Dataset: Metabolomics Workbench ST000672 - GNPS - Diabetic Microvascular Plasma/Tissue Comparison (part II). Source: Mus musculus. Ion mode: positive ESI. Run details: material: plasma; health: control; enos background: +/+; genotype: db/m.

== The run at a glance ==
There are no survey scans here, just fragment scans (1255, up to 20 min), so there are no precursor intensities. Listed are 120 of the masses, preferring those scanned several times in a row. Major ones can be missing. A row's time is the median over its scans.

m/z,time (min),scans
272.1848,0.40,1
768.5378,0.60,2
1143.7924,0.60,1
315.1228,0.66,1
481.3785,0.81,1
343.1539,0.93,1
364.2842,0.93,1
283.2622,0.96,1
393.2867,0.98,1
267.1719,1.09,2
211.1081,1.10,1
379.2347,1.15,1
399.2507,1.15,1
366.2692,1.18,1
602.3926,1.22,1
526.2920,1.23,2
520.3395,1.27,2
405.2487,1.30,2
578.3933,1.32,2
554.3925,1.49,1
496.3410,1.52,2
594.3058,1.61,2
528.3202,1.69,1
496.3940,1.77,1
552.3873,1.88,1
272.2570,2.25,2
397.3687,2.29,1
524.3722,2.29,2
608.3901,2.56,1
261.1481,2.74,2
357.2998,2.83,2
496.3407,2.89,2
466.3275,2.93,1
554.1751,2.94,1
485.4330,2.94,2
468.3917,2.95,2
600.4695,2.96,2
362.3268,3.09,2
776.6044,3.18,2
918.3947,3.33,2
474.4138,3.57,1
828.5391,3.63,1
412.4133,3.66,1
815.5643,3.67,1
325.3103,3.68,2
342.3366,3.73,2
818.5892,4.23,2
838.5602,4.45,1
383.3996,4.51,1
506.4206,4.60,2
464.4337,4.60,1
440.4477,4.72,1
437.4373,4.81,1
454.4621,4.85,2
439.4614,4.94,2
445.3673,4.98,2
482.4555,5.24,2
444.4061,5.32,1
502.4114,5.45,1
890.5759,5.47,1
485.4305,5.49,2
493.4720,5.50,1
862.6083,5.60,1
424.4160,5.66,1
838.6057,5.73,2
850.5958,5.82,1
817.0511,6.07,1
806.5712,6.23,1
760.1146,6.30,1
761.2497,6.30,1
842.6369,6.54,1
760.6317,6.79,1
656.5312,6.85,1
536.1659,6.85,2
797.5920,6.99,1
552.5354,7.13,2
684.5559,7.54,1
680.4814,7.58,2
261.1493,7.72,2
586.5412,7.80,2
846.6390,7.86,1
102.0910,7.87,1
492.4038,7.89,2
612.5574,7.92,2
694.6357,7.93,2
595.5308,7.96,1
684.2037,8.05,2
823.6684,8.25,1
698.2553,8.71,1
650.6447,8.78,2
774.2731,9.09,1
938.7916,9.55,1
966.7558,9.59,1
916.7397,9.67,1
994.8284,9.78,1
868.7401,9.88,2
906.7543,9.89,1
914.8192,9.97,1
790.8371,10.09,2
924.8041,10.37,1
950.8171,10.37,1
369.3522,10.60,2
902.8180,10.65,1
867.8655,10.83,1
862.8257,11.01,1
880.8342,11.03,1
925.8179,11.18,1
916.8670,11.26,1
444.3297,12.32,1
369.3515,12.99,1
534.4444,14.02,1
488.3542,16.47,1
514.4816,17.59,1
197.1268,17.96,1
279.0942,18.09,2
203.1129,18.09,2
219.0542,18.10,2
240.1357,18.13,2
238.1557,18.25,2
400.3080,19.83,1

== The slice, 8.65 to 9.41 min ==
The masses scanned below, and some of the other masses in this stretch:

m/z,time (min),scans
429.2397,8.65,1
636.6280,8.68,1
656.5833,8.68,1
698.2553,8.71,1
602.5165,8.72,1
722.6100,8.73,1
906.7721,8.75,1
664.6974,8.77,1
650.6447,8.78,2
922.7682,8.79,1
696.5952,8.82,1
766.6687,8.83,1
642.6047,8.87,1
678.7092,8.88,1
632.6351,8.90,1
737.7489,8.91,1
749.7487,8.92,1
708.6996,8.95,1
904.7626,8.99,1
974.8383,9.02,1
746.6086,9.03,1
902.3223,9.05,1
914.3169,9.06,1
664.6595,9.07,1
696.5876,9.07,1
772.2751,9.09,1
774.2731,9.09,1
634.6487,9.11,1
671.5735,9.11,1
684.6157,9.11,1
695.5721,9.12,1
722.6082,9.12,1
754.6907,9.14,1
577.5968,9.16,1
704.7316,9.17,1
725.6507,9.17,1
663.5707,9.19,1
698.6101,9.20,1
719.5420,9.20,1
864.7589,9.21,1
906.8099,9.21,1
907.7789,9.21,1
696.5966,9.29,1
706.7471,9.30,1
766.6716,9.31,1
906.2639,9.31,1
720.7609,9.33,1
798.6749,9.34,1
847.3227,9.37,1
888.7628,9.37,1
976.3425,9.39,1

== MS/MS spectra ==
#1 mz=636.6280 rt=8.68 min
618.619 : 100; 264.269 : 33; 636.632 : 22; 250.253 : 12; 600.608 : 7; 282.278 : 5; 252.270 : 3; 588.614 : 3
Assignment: ceramide; Cer 41:1;O2; C41H81NO3; [M+H]+.
Assigned peaks:
- 636.632 = C41H82NO3+ precursor
- 618.619 = C41H80NO2+ (loss of H2O)
- 600.608 = C41H78NO+ (loss of 2 H2O)
- 264.269 = C18H34N+
- 250.253 = C17H32N+

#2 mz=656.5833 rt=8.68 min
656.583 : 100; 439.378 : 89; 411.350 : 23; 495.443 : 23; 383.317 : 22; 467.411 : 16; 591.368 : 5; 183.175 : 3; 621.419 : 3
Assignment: [M+NH4]+ of TG 36:0, C39H74O6 (rule-based lipid annotation).
Assigned peaks:
- 656.583 = C39H78NO6+ precursor
- 495.443 = C31H59O4+
- 467.411 = C29H55O4+
- 439.378 = C27H51O4+
- 411.350 = C25H47O4+
- 383.317 = C23H43O4+

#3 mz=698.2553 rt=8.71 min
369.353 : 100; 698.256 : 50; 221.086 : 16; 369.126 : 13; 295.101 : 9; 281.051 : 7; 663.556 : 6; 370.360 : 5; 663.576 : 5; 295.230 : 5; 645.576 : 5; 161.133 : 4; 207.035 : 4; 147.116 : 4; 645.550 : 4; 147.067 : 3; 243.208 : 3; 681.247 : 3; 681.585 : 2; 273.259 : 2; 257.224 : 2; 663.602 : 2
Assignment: Reads as siloxane background ion. A better scan would help confirm this. Estimated probability 0.93.

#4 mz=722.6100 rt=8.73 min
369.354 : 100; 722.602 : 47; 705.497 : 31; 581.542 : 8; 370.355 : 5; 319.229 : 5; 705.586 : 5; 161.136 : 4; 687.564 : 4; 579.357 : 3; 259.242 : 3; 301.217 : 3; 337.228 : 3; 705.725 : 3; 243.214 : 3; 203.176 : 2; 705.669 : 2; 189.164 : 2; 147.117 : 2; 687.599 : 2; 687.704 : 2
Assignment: Probably CE 20:4;O2, C47H76O4, as [M+NH4]+. Estimated probability 0.84.
Assigned peaks:
- 705.586 = C47H77O4+ (loss of NH3)
- 369.354 = C27H45+
- 319.229 = C20H31O3+

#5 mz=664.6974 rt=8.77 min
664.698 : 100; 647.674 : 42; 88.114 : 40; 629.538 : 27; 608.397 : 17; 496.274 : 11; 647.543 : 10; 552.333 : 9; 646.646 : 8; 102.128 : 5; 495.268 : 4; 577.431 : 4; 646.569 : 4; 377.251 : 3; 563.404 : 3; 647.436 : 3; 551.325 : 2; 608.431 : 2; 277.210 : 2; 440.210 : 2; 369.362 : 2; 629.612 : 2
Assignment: Ion formula probably C44H90NO2+.

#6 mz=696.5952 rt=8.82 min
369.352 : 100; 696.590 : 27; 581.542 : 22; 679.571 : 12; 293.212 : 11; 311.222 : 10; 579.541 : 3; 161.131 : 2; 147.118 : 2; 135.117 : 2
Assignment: Composition C45H78NO4+; not identified further. Estimated probability 0.99.
Assigned peaks:
- 696.590 = C45H78NO4+ precursor
- 679.571 = C45H75O4+ (loss of NH3)
- 369.352 = C27H45+
- 311.222 = C18H31O4+
- 293.212 = C18H29O3+

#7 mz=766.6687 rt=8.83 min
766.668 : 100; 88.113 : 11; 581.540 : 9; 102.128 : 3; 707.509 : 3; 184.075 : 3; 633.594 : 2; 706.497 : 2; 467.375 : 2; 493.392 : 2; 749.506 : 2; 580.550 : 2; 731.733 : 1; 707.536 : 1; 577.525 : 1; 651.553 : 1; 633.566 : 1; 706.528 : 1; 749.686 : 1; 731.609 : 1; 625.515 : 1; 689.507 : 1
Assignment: Small ions: 102.128 C6H16N+, 88.113 C5H14N+.

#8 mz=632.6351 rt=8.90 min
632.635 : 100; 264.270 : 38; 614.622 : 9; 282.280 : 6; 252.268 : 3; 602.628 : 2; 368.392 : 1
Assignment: Composition C42H82NO2+; not identified further. Estimated probability 1.00.
Assigned peaks:
- 632.635 = C42H82NO2+ precursor
- 614.622 = C42H80NO+ (loss of H2O)
- 602.628 = C41H80NO+ (loss of CH2O)
- 282.280 = C18H36NO+
- 264.270 = C18H34N+
- 252.268 = C17H34N+

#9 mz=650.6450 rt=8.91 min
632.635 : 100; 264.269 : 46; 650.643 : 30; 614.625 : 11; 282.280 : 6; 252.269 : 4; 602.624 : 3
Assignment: Fragments are those of a ceramide. Mass fits Cer 18:1;O2/24:0, C42H83NO3, as [M+H]+.
Assigned peaks:
- 650.643 = C42H84NO3+ precursor
- 632.635 = C42H82NO2+ (loss of H2O)
- 614.625 = C42H80NO+ (loss of 2 H2O)
- 282.280 = C18H36NO+
- 264.269 = C18H34N+
- 252.269 = C17H34N+

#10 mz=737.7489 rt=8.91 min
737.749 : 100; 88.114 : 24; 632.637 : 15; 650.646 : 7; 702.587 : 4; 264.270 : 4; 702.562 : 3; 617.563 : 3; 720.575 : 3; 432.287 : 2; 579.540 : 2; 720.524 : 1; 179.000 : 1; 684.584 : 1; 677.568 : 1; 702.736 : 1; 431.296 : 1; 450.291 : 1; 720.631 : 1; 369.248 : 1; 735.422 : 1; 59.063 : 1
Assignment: Small ions: 88.114 C5H14N+. Tentative formulas, best first: C47H97N2O3+ 0.18.

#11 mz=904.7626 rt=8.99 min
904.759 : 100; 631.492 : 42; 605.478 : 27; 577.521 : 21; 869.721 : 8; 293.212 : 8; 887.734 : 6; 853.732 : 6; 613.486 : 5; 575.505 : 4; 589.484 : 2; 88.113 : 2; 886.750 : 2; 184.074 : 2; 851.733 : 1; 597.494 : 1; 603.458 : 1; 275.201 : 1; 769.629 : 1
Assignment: [M+NH4]+ of C55H98O8. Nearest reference: TG 52:4;O2; the fit is partial.
Assigned peaks:
- 904.759 = C55H102NO8+ precursor
- 631.492 = C39H67O6+
- 605.478 = C37H65O6+
- 589.484 = C37H65O5+
- 293.212 = C18H29O3+
- 275.201 = C18H27O2+

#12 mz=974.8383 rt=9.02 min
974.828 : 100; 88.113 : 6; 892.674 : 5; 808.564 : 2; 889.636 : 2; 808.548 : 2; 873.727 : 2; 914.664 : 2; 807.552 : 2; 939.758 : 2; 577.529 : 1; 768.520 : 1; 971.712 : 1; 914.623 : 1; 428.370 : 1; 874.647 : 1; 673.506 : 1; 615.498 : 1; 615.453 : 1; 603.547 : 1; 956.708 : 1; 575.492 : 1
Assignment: Ion formula probably C60H112NO8+.

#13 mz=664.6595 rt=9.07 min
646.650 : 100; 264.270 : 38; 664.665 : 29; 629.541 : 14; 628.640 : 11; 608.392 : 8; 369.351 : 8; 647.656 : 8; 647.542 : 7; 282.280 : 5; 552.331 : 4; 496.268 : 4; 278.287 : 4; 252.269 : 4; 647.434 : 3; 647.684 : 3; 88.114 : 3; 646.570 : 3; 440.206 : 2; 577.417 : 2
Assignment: The fragments point to ceramide: Cer 18:1;O2/25:0, C43H85NO3, [M+H]+.
Assigned peaks:
- 664.665 = C43H86NO3+ precursor
- 646.650 = C43H84NO2+ (loss of H2O)
- 628.640 = C43H82NO+ (loss of 2 H2O)
- 282.280 = C18H36NO+
- 264.270 = C18H34N+

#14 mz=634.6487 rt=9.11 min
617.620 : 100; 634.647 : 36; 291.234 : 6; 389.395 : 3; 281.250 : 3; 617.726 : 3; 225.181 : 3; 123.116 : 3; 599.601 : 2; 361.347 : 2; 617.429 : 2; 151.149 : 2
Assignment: Ion formula probably C42H84NO2+. A better scan would help confirm this.

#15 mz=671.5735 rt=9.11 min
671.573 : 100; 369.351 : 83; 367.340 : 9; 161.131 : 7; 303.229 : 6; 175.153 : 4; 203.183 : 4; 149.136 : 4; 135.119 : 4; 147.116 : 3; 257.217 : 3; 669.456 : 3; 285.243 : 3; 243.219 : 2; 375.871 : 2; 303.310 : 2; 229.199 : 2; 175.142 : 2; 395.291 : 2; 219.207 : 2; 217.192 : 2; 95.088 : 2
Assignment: Probably CE 20:5, C47H74O2, as [M+H]+. Estimated probability 0.73.
Assigned peaks:
- 671.573 = C47H75O2+ precursor
- 369.351 = C27H45+

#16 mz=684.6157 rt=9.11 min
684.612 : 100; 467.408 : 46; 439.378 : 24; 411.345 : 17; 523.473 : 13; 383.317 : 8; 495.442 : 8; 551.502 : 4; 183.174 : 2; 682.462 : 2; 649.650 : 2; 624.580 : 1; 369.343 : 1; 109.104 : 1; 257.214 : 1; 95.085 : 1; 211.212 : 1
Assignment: [M+NH4]+ of TG 38:0, C41H78O6 (rule-based lipid annotation). Sum composition; the individual chains are not resolved.
Assigned peaks:
- 684.612 = C41H82NO6+ precursor
- 551.502 = C35H67O4+
- 523.473 = C33H63O4+
- 495.442 = C31H59O4+
- 439.378 = C27H51O4+
- 383.317 = C23H43O4+
- 183.174 = C12H23O+

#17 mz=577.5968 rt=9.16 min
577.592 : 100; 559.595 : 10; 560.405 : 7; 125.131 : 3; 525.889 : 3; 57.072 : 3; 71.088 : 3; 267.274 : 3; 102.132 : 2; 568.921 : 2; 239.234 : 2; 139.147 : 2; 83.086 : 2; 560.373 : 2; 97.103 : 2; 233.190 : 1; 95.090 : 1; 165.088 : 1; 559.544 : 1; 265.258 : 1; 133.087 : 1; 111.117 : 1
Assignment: Small ions: 111.117 C8H15+, 83.086 C6H11+.

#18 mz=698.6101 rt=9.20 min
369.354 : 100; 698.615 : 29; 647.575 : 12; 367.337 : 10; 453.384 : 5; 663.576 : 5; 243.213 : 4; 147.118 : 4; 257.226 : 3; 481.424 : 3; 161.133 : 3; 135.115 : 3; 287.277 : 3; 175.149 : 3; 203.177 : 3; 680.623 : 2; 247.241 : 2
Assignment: Ion C45H80NO4+, likely [M+NH4]+ of C45H76O4; structure open. Estimated probability 0.94.
Assigned peaks:
- 698.615 = C45H80NO4+ precursor
- 663.576 = C45H75O3+ (loss of H2O + NH3)
- 369.354 = C27H45+
- 367.337 = C27H43+

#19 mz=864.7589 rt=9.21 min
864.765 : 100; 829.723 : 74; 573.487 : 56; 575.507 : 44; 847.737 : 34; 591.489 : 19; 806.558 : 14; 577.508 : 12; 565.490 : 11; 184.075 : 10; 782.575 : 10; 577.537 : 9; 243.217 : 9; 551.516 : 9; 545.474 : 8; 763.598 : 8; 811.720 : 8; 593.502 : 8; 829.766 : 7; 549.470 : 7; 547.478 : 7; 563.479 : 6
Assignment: Ion formula probably C53H102NO7+. A better scan would help confirm this.

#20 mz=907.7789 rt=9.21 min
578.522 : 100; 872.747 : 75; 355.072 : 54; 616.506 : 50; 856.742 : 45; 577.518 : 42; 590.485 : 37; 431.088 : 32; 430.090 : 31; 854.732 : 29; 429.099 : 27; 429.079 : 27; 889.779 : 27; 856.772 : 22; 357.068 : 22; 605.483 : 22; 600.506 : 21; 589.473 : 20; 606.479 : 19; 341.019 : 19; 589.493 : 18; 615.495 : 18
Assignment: Ion formula probably C59H103O6+.

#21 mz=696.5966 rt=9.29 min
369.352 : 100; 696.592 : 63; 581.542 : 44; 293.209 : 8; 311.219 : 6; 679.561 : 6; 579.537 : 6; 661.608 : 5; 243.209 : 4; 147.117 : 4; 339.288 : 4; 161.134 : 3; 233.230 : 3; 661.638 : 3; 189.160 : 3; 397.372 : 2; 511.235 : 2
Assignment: Ion formula probably C45H78NO4+. Estimated probability 0.62.
Assigned peaks:
- 696.592 = C45H78NO4+ precursor
- 579.537 = C37H71O4+
- 369.352 = C27H45+

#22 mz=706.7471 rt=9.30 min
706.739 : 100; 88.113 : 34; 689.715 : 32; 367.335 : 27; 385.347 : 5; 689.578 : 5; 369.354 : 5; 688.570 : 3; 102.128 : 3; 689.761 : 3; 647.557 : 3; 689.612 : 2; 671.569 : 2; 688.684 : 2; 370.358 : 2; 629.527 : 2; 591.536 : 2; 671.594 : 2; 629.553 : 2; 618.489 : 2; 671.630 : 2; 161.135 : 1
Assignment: Small ions: 102.128 C6H16N+, 88.113 C5H14N+.

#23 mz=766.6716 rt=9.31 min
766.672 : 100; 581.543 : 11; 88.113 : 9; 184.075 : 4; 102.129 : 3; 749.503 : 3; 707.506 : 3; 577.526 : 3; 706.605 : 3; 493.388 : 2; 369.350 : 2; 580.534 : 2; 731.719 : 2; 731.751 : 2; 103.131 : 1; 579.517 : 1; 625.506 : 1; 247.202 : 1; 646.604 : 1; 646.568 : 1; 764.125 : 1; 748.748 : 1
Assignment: Small ions: 102.129 C6H16N+, 88.113 C5H14N+.

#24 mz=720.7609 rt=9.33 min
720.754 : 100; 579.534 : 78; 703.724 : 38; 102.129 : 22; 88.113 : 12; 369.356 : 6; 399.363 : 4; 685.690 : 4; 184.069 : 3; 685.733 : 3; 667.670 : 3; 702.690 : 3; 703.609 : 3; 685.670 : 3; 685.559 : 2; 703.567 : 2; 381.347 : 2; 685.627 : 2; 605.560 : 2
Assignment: Small ions: 102.129 C6H16N+, 88.113 C5H14N+.

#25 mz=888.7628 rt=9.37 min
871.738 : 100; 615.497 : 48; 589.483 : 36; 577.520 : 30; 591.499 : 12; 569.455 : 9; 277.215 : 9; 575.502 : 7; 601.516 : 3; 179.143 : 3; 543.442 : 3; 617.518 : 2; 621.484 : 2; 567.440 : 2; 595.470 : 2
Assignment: Ion C55H102NO7+, likely [M+NH4]+ of C55H98O7; structure open. Estimated probability 1.00.
Assigned peaks:
- 871.738 = C55H99O7+ (loss of NH3)
- 615.497 = C39H67O5+
- 591.499 = C37H67O5+
- 589.483 = C37H65O5+
- 577.520 = C37H69O4+
- 575.502 = C37H67O4+

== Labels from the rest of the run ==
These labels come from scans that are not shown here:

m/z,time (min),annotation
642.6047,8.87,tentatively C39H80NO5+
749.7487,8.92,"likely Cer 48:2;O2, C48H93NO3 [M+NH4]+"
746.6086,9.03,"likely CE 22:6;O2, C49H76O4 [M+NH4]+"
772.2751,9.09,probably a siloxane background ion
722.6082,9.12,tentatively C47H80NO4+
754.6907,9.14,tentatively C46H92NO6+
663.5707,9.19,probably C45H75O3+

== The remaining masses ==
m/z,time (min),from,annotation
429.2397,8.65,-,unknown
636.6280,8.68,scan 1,"Cer 41:1;O2, C41H81NO3 [M+H]+"
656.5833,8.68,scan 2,"TG 36:0, C39H74O6 [M+NH4]+"
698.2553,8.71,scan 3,probably a siloxane background ion
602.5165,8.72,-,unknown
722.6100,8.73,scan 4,"likely CE 20:4;O2, C47H76O4 [M+NH4]+"
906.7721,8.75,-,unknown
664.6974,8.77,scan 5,tentatively C44H90NO2+
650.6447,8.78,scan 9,"Cer 18:1;O2/24:0, C42H83NO3 [M+H]+"
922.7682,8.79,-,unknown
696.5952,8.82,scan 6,C45H78NO4+
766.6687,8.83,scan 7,unknown
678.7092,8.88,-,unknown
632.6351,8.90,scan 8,C42H82NO2+
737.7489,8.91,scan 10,unknown
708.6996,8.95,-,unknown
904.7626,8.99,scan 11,"tentatively TG 52:4;O2 or an isomer, C55H98O8 [M+NH4]+"
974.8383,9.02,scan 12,tentatively C60H112NO8+
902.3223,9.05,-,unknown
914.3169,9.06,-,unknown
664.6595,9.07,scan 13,"Cer 18:1;O2/25:0, C43H85NO3 [M+H]+"
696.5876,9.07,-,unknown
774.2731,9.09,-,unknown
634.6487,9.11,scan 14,tentatively C42H84NO2+
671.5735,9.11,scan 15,"likely CE 20:5, C47H74O2 [M+H]+"
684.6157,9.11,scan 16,"TG 38:0, C41H78O6 [M+NH4]+"
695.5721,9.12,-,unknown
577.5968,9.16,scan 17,unknown
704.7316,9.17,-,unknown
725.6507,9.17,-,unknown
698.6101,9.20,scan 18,probably C45H76O4 [M+NH4]+
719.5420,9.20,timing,probably [M+K]+ of the molecule that gives 698.6101 (C45H76O4)
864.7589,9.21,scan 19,tentatively C53H102NO7+
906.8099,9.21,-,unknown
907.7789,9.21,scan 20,tentatively C59H103O6+
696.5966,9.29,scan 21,tentatively C45H78NO4+
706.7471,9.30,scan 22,unknown
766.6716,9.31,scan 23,unknown
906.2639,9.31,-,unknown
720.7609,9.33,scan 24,unknown
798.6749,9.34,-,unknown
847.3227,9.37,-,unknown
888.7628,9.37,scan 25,probably C55H98O7 [M+NH4]+
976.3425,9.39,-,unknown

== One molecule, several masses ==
- At 9.20 min, 2 masses probably come from one molecule, C45H76O4: 698.6101 [M+NH4]+ and 719.5420 [M+K]+.